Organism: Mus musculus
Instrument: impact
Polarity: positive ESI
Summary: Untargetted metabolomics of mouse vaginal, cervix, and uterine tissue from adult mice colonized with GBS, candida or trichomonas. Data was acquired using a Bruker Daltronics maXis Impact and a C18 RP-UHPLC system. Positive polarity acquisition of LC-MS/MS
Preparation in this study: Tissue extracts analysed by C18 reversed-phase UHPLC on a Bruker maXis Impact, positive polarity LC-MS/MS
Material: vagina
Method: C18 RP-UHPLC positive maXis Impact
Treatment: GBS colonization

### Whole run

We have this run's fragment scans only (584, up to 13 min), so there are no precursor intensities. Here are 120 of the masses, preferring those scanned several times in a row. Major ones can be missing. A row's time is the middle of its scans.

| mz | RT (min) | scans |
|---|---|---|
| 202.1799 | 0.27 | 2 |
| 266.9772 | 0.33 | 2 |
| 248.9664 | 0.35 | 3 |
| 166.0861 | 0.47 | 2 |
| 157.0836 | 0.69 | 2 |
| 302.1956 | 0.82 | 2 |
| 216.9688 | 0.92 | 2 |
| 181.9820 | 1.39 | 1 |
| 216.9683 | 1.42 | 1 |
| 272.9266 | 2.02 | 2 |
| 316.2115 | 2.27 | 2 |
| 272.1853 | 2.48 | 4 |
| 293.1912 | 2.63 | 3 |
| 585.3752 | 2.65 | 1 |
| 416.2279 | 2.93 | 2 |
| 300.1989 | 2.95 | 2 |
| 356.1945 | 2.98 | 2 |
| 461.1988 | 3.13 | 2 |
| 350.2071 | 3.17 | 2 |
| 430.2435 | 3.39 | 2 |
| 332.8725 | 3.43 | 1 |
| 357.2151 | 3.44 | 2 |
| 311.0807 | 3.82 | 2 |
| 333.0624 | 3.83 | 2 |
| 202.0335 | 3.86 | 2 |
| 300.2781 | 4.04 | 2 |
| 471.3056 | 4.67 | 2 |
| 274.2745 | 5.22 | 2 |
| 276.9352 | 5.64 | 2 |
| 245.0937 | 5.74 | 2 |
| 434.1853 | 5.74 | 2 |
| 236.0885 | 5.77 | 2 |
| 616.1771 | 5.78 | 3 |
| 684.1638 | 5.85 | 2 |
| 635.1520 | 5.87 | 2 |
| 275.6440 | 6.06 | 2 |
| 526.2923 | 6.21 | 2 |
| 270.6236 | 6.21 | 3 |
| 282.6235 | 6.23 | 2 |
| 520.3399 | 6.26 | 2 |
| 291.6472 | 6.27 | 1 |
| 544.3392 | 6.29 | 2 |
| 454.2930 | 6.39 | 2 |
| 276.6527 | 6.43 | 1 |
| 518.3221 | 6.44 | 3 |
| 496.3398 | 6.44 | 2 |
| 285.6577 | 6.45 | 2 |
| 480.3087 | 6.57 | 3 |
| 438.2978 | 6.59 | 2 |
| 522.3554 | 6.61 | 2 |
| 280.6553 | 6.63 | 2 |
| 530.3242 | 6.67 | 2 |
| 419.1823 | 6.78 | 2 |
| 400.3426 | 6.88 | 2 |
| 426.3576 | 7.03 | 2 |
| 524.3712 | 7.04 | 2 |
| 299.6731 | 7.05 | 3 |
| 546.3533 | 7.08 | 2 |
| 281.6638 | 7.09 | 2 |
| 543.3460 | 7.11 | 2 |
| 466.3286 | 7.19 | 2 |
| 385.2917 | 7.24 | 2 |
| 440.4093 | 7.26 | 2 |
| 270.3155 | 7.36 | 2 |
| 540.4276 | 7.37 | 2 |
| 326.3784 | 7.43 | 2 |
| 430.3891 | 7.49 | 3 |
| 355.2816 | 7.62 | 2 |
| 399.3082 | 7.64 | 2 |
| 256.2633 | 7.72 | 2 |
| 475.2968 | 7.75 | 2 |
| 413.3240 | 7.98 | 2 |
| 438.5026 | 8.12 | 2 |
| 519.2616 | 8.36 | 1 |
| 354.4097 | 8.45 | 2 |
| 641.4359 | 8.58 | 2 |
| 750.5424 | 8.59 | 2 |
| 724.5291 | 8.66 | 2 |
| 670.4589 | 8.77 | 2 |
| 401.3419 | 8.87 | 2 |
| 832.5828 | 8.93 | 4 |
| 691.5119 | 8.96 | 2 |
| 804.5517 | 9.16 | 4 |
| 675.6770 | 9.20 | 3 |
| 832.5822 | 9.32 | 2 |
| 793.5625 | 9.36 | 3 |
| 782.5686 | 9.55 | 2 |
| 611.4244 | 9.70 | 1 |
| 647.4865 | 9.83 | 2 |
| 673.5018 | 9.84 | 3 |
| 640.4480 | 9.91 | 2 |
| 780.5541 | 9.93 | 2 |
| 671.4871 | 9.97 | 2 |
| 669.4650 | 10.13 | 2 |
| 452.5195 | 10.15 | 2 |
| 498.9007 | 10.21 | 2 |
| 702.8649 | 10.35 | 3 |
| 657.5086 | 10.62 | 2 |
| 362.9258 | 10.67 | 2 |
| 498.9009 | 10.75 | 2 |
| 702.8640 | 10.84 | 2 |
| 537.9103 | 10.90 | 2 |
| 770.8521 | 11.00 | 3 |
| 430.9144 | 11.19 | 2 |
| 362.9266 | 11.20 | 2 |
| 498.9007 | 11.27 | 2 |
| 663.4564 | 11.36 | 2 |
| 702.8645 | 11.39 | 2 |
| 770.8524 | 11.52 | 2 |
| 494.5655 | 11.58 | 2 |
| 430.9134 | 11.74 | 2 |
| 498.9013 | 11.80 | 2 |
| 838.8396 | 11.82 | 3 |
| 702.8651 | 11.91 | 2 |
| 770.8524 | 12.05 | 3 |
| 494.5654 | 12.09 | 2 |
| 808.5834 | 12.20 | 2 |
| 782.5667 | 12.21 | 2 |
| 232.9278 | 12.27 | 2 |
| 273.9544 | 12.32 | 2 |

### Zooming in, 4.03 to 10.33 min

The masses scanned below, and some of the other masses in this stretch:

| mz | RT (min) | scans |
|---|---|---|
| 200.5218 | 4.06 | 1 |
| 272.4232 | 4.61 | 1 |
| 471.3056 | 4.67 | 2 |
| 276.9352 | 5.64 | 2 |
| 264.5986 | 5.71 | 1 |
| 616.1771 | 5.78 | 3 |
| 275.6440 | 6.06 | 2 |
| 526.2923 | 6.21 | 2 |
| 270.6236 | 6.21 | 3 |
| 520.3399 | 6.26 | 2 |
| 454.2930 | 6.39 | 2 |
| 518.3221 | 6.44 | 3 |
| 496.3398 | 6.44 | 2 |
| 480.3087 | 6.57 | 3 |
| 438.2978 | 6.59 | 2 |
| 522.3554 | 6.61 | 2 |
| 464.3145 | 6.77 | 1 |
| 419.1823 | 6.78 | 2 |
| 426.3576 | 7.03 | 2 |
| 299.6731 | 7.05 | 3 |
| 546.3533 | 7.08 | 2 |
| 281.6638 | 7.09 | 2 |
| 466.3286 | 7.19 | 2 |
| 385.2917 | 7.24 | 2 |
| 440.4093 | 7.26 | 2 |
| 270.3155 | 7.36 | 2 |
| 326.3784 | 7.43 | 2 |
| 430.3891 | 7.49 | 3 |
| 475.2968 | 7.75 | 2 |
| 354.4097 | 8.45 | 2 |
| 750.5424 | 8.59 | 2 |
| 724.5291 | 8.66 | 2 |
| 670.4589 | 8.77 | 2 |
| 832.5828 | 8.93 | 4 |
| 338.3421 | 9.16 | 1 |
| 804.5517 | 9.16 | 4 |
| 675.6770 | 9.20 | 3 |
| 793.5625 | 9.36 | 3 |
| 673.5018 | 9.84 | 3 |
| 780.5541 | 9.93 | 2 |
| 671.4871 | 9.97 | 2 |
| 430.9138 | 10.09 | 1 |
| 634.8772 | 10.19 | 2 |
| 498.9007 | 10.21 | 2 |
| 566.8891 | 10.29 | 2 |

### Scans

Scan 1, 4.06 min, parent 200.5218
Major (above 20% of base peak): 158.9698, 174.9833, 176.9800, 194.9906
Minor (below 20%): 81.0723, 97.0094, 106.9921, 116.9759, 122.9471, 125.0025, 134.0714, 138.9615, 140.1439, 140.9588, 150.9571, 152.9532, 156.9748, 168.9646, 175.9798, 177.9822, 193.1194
Reads as inorganic or metal-containing ion.

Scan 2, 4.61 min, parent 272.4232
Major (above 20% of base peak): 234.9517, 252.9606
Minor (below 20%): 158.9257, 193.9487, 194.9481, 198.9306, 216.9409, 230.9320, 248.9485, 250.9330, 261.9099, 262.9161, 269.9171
Reads as inorganic or metal-containing ion.

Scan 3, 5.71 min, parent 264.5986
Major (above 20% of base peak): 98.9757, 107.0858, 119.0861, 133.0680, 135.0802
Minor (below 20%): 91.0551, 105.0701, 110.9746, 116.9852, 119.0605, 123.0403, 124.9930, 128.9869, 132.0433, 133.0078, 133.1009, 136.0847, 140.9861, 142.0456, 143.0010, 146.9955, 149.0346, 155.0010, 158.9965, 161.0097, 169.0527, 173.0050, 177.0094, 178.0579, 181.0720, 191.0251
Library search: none. No formula scored well.

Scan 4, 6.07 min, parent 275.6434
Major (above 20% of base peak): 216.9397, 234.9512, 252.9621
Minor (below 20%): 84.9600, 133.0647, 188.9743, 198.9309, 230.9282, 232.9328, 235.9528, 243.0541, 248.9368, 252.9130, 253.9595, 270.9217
Reads as inorganic or metal-containing ion.

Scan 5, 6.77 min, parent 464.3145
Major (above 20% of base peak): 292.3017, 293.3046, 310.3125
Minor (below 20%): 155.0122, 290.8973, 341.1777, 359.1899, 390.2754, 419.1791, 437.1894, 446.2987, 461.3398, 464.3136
Probably LPE O-18:2, C23H46NO6P, as [M+H]+. This scan alone may not settle the call.
Assigned peaks: 464.3136 C23H47NO6P+ (precursor); 390.2754 C20H41NO4P+; 310.3125 C20H40NO+; 292.3017 C20H38N+

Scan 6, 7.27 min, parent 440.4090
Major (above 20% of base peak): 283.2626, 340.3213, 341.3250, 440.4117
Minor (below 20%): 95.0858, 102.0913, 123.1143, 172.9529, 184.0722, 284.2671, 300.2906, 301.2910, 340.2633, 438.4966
Ion C27H54NO3+, likely [M+H]+ of C27H53NO3; structure open. Likely class: Fatty Acyls.
Structure candidates for C27H53NO3 [M+H]+, most likely first: CCCCCCCCCCCCCCCC(=O)OCCN1C(C)(C)CC(O)CC1(C)C (in silico) (21%); other (79%)
Assigned peaks: 440.4117 C27H54NO3+ (precursor); 340.3213 C21H42NO2+; 300.2906 C18H38NO2+; 283.2626 C18H35O2+; 102.0913 C5H12NO+; 95.0858 C7H11+

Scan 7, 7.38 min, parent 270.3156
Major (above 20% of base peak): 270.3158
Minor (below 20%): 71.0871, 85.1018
Composition C18H40N+; not identified further. Likely class: Organonitrogen compounds.
Assigned peaks: 270.3158 C18H40N+ (precursor); 85.1018 C6H13+

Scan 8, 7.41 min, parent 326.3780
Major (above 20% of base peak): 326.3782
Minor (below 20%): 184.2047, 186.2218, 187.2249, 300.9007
Composition C22H48N+; not identified further. Likely class: Organonitrogen compounds.
Assigned peaks: 326.3782 C22H48N+ (precursor); 186.2218 C12H28N+

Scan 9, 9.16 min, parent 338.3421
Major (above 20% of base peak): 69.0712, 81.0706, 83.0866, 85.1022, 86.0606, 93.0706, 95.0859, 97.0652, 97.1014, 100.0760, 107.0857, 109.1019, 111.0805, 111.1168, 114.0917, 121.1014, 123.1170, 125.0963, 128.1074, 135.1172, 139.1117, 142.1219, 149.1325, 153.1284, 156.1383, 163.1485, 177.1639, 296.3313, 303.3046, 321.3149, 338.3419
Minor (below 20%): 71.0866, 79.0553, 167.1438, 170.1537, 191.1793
Composition C22H44NO+; not identified further. Likely class: Fatty Acyls.
Assigned peaks: 338.3419 C22H44NO+ (precursor); 321.3149 C22H41O+; 303.3046 C22H39+; 296.3313 C20H42N+; 177.1639 C13H21+; 170.1537 C10H20NO+; 167.1438 C11H19O+; 163.1485 C12H19+; 156.1383 C9H18NO+; 153.1284 C10H17O+; 149.1325 C11H17+; 139.1117 C9H15O+; 135.1172 C10H15+; 128.1074 C7H14NO+; 125.0963 C8H13O+; 123.1170 C9H15+; 121.1014 C9H13+; 114.0917 C6H12NO+; 111.1168 C8H15+; 111.0805 C7H11O+; 109.1019 C8H13+; 107.0857 C8H11+; 100.0760 C5H10NO+; 97.1014 C7H13+; 97.0652 C6H9O+; 95.0859 C7H11+; 93.0706 C7H9+; 86.0606 C4H8NO+; 85.1022 C6H13+; 83.0866 C6H11+; 81.0706 C6H9+; 79.0553 C6H7+; 71.0866 C5H11+

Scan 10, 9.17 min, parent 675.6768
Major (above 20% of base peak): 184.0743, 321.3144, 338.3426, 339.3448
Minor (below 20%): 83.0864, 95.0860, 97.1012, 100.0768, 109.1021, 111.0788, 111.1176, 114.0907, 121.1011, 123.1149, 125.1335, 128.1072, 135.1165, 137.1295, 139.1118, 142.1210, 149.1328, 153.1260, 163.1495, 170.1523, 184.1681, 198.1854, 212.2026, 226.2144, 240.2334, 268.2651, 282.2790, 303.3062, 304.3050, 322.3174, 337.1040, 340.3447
Composition C44H87N2O2+; not identified further. Likely class: Fatty Acyls.
Assigned peaks: 338.3426 C22H44NO+; 321.3144 C22H41O+; 303.3062 C22H39+; 149.1328 C11H17+; 139.1118 C9H15O+; 135.1165 C10H15+; 128.1072 C7H14NO+; 125.1335 C9H17+; 114.0907 C6H12NO+; 111.1176 C8H15+; 109.1021 C8H13+; 100.0768 C5H10NO+; 97.1012 C7H13+; 95.0860 C7H11+

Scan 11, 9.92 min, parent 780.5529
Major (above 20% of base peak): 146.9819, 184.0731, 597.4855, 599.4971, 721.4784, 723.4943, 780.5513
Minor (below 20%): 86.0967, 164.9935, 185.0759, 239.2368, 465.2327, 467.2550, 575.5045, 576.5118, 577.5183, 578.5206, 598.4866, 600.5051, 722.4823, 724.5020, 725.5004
A weak lead: PC 34:2, C42H80NO8P, [M+Na]+.
Assigned peaks: 780.5513 C42H80NNaO8P+ (precursor); 723.4943 C39H73NaO8P+; 721.4784 C39H71NaO8P+; 164.9935 C2H7NaO5P+; 146.9819 C2H5NaO4P+; 86.0967 C5H12N+

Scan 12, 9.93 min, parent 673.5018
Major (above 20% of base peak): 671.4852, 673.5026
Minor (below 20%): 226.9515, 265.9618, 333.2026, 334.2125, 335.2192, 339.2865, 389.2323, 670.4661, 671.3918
Best ion formula, uncertain: C39H70NaO7+. This scan alone may not settle the call.

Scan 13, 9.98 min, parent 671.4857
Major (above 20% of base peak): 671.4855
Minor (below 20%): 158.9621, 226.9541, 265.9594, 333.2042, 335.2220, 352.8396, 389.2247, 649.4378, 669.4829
Best ion formula, uncertain: C39H68NaO7+.

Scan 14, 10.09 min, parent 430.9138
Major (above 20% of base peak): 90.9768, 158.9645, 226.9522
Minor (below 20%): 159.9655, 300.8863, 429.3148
Reads as salt cluster ion.

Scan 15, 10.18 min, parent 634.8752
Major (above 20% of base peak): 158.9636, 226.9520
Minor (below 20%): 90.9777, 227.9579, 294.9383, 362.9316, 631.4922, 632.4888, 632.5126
Reads as salt cluster ion.

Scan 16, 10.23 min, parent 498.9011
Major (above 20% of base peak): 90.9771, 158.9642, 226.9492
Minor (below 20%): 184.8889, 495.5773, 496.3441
Reads as salt cluster ion.

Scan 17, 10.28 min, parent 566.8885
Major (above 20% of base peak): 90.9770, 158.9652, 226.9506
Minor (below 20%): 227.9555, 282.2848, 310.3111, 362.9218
Reads as salt cluster ion.

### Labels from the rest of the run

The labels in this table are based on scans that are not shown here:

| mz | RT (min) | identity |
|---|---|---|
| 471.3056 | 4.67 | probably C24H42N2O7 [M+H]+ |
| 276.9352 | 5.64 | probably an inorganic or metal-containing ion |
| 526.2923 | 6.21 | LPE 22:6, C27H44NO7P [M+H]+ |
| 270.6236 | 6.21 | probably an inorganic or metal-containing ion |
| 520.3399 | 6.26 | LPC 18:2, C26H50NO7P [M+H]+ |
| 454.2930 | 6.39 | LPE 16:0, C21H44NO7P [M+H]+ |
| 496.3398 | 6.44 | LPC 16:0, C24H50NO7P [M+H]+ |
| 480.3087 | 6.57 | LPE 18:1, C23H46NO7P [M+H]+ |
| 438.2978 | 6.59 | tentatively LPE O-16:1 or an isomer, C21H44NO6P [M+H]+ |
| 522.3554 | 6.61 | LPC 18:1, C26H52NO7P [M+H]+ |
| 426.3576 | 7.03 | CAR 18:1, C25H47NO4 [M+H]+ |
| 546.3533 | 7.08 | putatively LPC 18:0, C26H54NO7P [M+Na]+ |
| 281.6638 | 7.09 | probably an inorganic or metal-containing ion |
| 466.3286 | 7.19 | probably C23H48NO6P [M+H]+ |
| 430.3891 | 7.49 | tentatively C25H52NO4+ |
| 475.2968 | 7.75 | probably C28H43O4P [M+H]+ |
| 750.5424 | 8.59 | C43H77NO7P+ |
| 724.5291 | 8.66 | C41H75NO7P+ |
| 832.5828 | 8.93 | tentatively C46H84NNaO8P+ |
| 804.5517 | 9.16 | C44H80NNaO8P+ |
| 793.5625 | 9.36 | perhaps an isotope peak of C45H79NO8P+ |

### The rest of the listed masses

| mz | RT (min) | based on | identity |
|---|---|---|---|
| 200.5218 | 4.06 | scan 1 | probably an inorganic or metal-containing ion |
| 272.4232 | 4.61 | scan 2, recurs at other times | probably an inorganic or metal-containing ion (perhaps background, or a peak's tail) |
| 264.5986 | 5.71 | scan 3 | no label |
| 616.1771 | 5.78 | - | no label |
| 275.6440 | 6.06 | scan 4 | probably an inorganic or metal-containing ion |
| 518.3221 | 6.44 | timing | probably [M+Na]+ of the molecule that gives 496.3398 (LPC 16:0) |
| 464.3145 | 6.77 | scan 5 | likely LPE O-18:2, C23H46NO6P [M+H]+ |
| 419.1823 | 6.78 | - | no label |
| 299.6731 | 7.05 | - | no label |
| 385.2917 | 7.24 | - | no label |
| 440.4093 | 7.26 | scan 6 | probably C27H53NO3 [M+H]+ |
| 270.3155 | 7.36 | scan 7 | C18H40N+ |
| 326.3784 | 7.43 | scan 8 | C22H48N+ |
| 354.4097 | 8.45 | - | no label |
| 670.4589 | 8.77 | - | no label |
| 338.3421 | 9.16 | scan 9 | C22H44NO+ |
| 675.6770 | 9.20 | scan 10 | C44H87N2O2+ |
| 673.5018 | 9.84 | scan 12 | tentatively C39H70NaO7+ |
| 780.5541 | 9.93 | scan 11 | tentatively PC 34:2, C42H80NO8P [M+Na]+ |
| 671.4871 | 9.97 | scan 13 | tentatively C39H68NaO7+ |
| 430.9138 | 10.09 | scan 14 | probably a salt cluster ion |
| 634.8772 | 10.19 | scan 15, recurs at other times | probably a salt cluster ion (perhaps background, or a peak's tail) |
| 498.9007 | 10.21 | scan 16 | probably a salt cluster ion |
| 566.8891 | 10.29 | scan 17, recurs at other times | probably a salt cluster ion (perhaps background, or a peak's tail) |

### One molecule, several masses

- At 6.44 min, 2 masses probably come from one molecule, LPC 16:0 (C24H50NO7P): 496.3398 [M+H]+ and 518.3221 [M+Na]+.